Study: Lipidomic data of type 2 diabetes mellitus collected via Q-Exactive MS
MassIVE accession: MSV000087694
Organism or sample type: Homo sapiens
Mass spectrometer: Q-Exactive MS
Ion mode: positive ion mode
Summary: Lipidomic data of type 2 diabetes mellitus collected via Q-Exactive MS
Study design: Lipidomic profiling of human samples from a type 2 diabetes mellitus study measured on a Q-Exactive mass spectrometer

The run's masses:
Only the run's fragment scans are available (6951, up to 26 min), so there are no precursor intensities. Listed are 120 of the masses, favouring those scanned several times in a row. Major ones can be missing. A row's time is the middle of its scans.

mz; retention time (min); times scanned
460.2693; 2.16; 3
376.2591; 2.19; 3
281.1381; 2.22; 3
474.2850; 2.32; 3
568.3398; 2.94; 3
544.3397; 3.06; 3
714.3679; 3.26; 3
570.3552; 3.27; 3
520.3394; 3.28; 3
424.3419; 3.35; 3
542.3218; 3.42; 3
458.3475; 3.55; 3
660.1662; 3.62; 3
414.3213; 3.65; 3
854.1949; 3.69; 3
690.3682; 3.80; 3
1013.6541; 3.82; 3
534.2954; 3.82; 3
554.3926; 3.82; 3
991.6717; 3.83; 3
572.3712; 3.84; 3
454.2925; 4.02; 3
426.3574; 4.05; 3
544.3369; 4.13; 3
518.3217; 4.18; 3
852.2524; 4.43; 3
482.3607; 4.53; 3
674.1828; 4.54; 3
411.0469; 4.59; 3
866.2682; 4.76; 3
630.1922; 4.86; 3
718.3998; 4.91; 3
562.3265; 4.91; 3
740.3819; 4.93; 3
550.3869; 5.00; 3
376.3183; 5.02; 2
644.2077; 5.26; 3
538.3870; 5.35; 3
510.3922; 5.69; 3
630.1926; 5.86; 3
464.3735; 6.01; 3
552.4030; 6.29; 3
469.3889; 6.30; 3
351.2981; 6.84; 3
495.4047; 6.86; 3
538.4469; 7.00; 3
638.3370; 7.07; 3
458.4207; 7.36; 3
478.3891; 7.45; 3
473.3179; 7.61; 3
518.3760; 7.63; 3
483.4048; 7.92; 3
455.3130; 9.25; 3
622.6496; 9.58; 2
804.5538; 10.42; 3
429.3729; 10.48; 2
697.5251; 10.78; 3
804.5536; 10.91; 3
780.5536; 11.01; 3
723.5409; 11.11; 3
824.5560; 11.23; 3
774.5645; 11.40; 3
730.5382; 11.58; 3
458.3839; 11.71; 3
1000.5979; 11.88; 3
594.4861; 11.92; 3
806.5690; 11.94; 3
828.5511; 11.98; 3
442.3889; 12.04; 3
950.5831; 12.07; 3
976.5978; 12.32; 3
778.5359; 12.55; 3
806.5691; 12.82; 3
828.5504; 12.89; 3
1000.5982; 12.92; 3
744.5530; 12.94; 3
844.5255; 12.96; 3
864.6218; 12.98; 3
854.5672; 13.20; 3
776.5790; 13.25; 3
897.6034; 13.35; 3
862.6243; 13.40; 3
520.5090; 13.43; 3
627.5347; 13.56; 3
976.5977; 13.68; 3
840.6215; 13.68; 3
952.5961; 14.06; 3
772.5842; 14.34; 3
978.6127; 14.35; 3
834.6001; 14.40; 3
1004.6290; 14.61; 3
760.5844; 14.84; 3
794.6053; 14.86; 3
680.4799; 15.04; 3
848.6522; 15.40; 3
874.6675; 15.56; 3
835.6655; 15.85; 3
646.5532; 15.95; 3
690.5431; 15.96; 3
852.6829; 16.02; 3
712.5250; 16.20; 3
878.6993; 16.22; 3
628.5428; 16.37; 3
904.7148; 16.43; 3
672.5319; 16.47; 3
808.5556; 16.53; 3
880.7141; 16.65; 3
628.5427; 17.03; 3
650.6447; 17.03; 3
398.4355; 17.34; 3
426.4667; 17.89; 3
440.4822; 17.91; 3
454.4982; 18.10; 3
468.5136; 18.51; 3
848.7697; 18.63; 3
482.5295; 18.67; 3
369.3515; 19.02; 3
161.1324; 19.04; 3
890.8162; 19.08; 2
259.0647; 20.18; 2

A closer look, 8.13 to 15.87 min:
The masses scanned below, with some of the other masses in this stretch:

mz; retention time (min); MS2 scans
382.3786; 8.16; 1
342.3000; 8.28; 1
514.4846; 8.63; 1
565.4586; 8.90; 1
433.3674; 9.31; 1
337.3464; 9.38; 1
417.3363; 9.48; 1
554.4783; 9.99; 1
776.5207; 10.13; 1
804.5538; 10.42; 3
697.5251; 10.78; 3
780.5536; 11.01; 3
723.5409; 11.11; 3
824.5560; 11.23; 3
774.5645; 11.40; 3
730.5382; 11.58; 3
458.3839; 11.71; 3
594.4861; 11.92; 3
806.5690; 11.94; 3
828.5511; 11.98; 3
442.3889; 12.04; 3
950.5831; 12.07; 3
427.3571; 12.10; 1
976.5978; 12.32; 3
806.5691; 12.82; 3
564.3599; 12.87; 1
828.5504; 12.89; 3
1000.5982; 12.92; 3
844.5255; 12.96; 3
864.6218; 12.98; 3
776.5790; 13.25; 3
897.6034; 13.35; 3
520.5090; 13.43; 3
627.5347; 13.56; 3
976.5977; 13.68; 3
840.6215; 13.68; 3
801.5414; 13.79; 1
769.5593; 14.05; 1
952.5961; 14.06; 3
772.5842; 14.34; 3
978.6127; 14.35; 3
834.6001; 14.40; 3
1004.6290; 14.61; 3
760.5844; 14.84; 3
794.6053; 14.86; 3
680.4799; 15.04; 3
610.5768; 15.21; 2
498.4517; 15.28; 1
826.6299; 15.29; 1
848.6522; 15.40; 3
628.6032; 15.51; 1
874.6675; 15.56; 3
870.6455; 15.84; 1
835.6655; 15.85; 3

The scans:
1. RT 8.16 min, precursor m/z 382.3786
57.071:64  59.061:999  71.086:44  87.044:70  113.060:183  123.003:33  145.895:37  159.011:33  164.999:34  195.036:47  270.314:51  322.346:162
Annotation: By mass alone: 113.060 C6H9O2+, 87.044 C4H7O2+, 57.071 C4H9+. Formula: undetermined. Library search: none.

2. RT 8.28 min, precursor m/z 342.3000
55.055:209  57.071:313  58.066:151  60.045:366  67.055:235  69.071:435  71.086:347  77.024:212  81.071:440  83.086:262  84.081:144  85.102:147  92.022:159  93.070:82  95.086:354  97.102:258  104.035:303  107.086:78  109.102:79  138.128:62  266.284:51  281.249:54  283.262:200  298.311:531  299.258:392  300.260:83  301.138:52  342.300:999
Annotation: The ion is C20H40NO3+.
Assigned peaks: 55.055: C4H7+; 57.071: C4H9+; 58.066: C3H8N+; 60.045: C2H6NO+; 67.055: C5H7+; 69.071: C5H9+; 71.086: C5H11+; 77.024: C2H5O3+; 81.071: C6H9+; 83.086: C6H11+; 84.081: C5H10N+; 85.102: C6H13+; 93.070: C7H9+; 95.086: C7H11+; 97.102: C7H13+; 104.035: C3H6NO3+; 107.086: C8H11+; 109.102: C8H13+; 138.128: C9H16N+; 266.284: C18H36N+ (loss of C2H4O3); 281.249: C18H33O2+ (loss of C2H7NO); 298.311: C19H40NO+ (loss of CO2); 299.258: C18H35O3+ (loss of C2H5N); 342.300: precursor

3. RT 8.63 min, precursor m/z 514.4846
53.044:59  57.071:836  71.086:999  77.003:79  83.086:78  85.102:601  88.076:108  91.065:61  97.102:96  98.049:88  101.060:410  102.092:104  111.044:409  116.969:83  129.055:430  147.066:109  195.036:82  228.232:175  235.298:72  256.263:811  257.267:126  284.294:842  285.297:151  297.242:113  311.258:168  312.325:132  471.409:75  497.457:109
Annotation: Best ion formula, uncertain: C31H64NO4+. This ion alone may not settle the call.
Assigned peaks: 57.071: C4H9+; 71.086: C5H11+; 83.086: C6H11+; 85.102: C6H13+; 97.102: C7H13+; 101.060: C5H9O2+; 111.044: C6H7O2+; 129.055: C6H9O3+; 147.066: C6H11O4+; 228.232: C14H30NO+; 497.457: C31H61O4+ (loss of NH3)

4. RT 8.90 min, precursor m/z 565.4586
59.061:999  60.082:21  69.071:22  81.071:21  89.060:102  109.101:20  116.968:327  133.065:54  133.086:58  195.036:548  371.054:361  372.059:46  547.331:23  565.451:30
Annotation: By mass alone: 133.086 C6H13O3+, 133.065 C9H9O+, 89.060 C4H9O2+. Formula: undetermined. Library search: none.

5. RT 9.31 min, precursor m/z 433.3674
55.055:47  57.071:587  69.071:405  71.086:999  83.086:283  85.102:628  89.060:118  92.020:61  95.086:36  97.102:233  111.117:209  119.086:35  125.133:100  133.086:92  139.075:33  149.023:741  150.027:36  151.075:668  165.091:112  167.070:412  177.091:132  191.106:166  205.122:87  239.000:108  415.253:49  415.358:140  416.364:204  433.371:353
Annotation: The ion is C28H49O3+. Class: Prenol lipids.
Candidates for C28H48O3 [M+H]+, with the chance of each: beta-Tocopheryl quinone, CC1=CC(=O)C(C)=C(CCC(C)(O)CCCC(C)CCCC(C)CCCC(C)C)C1=O: 0.12; CC1=C(C)C2(O)OC(C)(CCCC(C)CCCC(C)CCCC(C)C)CCC2=CC1=O: 0.12; gamma-tocopherylquinone, CC1=C(C)C(=O)C(CCC(C)(O)CCCC(C)CCCC(C)CCCC(C)C)=CC1=O: 0.06; not listed: 0.70
Assigned peaks: 55.055: C4H7+; 57.071: C4H9+; 69.071: C5H9+; 71.086: C5H11+; 83.086: C6H11+; 85.102: C6H13+; 97.102: C7H13+; 111.117: C8H15+; 125.133: C9H17+; 151.075: C9H11O2+; 165.091: C10H13O2+; 167.070: C9H11O3+; 177.091: C11H13O2+; 191.106: C12H15O2+; 205.122: C13H17O2+; 415.358: C28H47O2+ (loss of H2O); 433.371: precursor

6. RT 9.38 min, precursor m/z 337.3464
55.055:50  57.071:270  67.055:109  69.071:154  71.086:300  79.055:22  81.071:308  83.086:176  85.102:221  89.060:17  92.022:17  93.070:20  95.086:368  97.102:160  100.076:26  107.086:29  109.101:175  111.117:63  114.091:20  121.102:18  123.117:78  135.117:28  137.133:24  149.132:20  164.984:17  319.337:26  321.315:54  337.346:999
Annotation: The ion is C23H45O+.
Assigned peaks: 55.055: C4H7+; 57.071: C4H9+; 67.055: C5H7+; 69.071: C5H9+; 71.086: C5H11+; 79.055: C6H7+; 81.071: C6H9+; 83.086: C6H11+; 85.102: C6H13+; 93.070: C7H9+; 95.086: C7H11+; 97.102: C7H13+; 107.086: C8H11+; 109.101: C8H13+; 111.117: C8H15+; 121.102: C9H13+; 123.117: C9H15+; 135.117: C10H15+; 137.133: C10H17+; 149.132: C11H17+; 319.337: C23H43+ (loss of H2O); 321.315: C22H41O+ (loss of CH4); 337.346: precursor

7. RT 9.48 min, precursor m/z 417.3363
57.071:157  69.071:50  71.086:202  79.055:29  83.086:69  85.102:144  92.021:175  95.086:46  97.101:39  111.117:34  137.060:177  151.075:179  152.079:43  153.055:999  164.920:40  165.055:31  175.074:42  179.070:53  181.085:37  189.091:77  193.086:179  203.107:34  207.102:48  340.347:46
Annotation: The ion is C27H45O3+.
Assigned peaks: 57.071: C4H9+; 69.071: C5H9+; 71.086: C5H11+; 83.086: C6H11+; 85.102: C6H13+; 95.086: C7H11+; 137.060: C8H9O2+; 151.075: C9H11O2+; 153.055: C8H9O3+; 189.091: C12H13O2+; 193.086: C11H13O3+; 207.102: C12H15O3+

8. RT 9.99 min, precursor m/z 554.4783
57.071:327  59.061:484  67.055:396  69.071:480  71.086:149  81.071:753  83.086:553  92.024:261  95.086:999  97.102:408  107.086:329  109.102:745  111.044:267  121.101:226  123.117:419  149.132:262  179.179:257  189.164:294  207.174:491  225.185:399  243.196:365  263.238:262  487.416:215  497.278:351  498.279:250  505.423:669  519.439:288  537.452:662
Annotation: Likely formula C33H60O5 ([M+NH4]+, ion C33H64NO5+).
Assigned peaks: 57.071: C4H9+; 67.055: C5H7+; 69.071: C5H9+; 71.086: C5H11+; 81.071: C6H9+; 83.086: C6H11+; 95.086: C7H11+; 97.102: C7H13+; 107.086: C8H11+; 109.102: C8H13+; 111.044: C6H7O2+; 121.101: C9H13+; 123.117: C9H15+; 149.132: C11H17+; 179.179: C13H23+; 189.164: C14H21+; 207.174: C14H23O+; 225.185: C14H25O2+; 243.196: C14H27O3+; 263.238: C18H31O+; 487.416: C32H55O3+; 537.452: C33H61O5+ (loss of NH3)

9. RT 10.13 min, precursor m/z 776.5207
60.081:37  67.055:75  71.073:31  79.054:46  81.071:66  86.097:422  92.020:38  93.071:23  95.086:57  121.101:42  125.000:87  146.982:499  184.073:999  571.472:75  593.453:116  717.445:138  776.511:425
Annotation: The ion is C42H76NNaO8P+. Class: Glycerophospholipids.
Assigned peaks: 67.055: C5H7+; 79.054: C6H7+; 81.071: C6H9+; 86.097: C5H12N+; 95.086: C7H11+; 121.101: C9H13+; 146.982: C2H5NaO4P+; 571.472: C35H64NaO4+

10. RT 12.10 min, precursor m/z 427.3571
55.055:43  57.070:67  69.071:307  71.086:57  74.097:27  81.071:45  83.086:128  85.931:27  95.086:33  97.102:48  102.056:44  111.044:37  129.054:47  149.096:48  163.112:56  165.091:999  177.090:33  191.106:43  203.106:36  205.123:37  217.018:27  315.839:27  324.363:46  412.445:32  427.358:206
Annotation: Tentatively CC(C)=CCCC(C)=CCCC(C)CCCC1(C)CCc2c(C)c(O)c(C)c(C)c2O1 or a related isomer (C29H46O2, [M+H]+).
Candidates for C29H46O2 [M+H]+, with the chance of each: CC(C)=CCCC(C)=CCCC(C)CCCC1(C)CCc2c(C)c(O)c(C)c(C)c2O1: 0.30; not listed: 0.70
Assigned peaks: 55.055: C4H7+; 57.070: C4H9+; 69.071: C5H9+; 71.086: C5H11+; 81.071: C6H9+; 83.086: C6H11+; 97.102: C7H13+; 149.096: C10H13O+; 163.112: C11H15O+; 165.091: C10H13O2+; 191.106: C12H15O2+; 427.358: precursor

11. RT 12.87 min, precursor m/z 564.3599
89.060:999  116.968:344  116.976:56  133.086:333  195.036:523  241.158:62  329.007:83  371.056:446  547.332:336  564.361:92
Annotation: Likely dodecaethylene glycol, OCCOCCOCCOCCOCCOCCOCCOCCOCCOCCOCCOCCO or a close isomer (C24H50O13, [M+NH4]+).

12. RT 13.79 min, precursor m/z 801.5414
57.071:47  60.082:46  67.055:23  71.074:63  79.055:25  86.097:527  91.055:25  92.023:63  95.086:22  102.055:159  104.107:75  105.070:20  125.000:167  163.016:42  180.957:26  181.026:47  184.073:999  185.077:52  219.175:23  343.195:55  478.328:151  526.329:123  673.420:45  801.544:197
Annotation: By mass alone: 104.107 C5H14NO+, 102.055 C4H8NO2+, 86.097 C5H12N+. Formula: undetermined. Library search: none.

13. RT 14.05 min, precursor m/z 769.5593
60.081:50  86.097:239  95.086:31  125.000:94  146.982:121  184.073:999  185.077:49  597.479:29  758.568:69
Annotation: By mass alone: 86.097 C5H12N+, 60.081 C3H10N+. Formula: undetermined. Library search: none.

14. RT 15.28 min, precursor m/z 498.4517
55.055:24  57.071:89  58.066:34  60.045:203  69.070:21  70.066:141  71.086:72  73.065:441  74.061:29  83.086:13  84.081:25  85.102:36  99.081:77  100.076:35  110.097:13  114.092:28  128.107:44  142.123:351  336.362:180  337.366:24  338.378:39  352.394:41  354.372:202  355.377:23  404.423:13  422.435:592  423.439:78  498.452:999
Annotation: The ion is C30H60NO4+.
Assigned peaks: 55.055: C4H7+; 57.071: C4H9+; 58.066: C3H8N+; 60.045: C2H6NO+; 70.066: C4H8N+; 71.086: C5H11+; 73.065: C4H9O+; 74.061: C3H8NO+; 84.081: C5H10N+; 85.102: C6H13+; 99.081: C6H11O+; 100.076: C5H10NO+; 114.092: C6H12NO+; 128.107: C7H14NO+; 142.123: C8H16NO+; 352.394: C24H50N+; 498.452: precursor

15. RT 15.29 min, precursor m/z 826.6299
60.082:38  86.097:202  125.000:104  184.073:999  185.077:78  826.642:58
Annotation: Best ion formula, uncertain: C47H89NO8P+.
Assigned peaks: 86.097: C5H12N+; 125.000: C2H6O4P+; 184.073: C5H15NO4P+; 826.642: precursor

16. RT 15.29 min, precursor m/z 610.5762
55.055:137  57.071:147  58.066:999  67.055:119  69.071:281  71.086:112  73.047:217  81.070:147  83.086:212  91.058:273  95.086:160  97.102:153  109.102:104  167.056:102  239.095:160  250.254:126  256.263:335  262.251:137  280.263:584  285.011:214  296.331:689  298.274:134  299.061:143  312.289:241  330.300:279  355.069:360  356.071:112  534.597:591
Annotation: Best ion formula, uncertain: C38H76NO4+.

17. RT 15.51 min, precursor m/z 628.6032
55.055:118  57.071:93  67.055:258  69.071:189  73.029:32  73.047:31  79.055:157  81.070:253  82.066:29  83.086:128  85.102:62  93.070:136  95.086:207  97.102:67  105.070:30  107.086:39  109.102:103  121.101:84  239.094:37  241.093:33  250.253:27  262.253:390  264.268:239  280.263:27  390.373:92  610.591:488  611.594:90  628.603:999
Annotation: Cer 42:3;O2, C42H79NO3, [M+H-H2O]+; ceramide by its class-specific fragments.
Assigned peaks: 55.055: C4H7+; 57.071: C4H9+; 67.055: C5H7+; 69.071: C5H9+; 73.029: C3H5O2+; 79.055: C6H7+; 81.070: C6H9+; 82.066: C5H8N+; 83.086: C6H11+; 85.102: C6H13+; 93.070: C7H9+; 95.086: C7H11+; 97.102: C7H13+; 105.070: C8H9+; 107.086: C8H11+; 109.102: C8H13+; 121.101: C9H13+; 250.253: C17H32N+; 262.253: C18H32N+; 390.373: C26H48NO+; 628.603: precursor

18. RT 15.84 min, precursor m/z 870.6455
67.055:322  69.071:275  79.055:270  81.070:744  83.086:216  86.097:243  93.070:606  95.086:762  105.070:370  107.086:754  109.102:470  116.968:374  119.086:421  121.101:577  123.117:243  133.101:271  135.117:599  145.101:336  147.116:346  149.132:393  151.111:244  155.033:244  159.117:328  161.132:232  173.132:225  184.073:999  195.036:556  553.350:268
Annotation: By mass alone: 135.117 C10H15+, 123.117 C9H15+, 121.101 C9H13+, 119.086 C9H11+, 109.102 C8H13+, 107.086 C8H11+, 105.070 C8H9+, 95.086 C7H11+, 93.070 C7H9+, 86.097 C5H12N+, 83.086 C6H11+, 81.070 C6H9+, 79.055 C6H7+, 69.071 C5H9+, 67.055 C5H7+. Formula: undetermined. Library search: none.

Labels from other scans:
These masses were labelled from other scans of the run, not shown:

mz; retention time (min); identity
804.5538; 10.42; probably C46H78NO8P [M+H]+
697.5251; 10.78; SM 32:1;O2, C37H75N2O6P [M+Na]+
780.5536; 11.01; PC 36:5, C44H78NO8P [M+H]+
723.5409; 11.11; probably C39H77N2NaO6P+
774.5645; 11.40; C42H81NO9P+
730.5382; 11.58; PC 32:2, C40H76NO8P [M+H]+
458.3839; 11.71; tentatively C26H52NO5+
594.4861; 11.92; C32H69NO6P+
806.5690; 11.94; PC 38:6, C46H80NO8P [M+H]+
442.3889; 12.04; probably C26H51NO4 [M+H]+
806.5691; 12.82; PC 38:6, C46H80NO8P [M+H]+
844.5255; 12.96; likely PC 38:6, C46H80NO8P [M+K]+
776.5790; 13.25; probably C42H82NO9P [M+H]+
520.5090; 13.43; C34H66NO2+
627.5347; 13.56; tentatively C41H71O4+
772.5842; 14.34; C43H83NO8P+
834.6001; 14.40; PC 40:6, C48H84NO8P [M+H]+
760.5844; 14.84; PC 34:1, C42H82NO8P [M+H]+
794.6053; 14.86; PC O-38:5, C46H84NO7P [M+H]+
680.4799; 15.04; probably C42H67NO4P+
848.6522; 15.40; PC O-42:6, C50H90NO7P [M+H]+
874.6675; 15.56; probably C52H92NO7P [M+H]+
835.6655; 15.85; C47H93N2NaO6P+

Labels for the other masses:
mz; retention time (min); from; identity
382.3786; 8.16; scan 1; no label
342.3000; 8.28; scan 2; C20H40NO3+
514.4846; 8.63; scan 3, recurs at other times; tentatively C31H64NO4+ (perhaps background, or a peak's tail)
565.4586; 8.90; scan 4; no label
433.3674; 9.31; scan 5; C28H49O3+
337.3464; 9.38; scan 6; C23H45O+
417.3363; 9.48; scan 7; C27H45O3+
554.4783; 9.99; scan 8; probably C33H60O5 [M+NH4]+
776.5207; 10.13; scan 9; C42H76NNaO8P+
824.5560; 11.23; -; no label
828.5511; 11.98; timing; probably [M+Na]+ of the molecule that gives 806.5690 (PC 38:6)
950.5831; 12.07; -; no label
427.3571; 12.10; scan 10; tentatively CC(C)=CCCC(C)=CCCC(C)CCCC1(C)CCc2c(C)c(O)c(C)c(C)c2O1 or an isomer, C29H46O2 [M+H]+
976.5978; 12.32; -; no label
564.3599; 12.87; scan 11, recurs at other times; likely dodecaethylene glycol or an isomer, C24H50O13 [M+NH4]+, usually a lab contaminant (perhaps background, or a peak's tail)
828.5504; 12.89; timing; probably [M+Na]+ of the molecule that gives 806.5691 (PC 38:6)
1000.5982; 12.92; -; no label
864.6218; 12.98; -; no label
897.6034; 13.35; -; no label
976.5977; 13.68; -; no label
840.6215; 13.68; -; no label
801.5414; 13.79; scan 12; no label
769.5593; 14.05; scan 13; no label
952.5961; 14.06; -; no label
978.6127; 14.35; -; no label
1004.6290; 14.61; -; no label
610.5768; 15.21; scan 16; tentatively C38H76NO4+
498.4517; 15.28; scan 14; C30H60NO4+
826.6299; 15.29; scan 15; tentatively C47H89NO8P+
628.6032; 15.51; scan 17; Cer 42:3;O2, C42H79NO3 [M+H-H2O]+
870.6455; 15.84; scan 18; no label

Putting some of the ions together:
- At 11.94 min, 2 masses probably come from one molecule, PC 38:6 (C46H80NO8P): 806.5690 [M+H]+ and 828.5511 [M+Na]+.
- At 12.82 min, 2 masses probably come from one molecule, PC 38:6 (C46H80NO8P): 806.5691 [M+H]+ and 828.5504 [M+Na]+.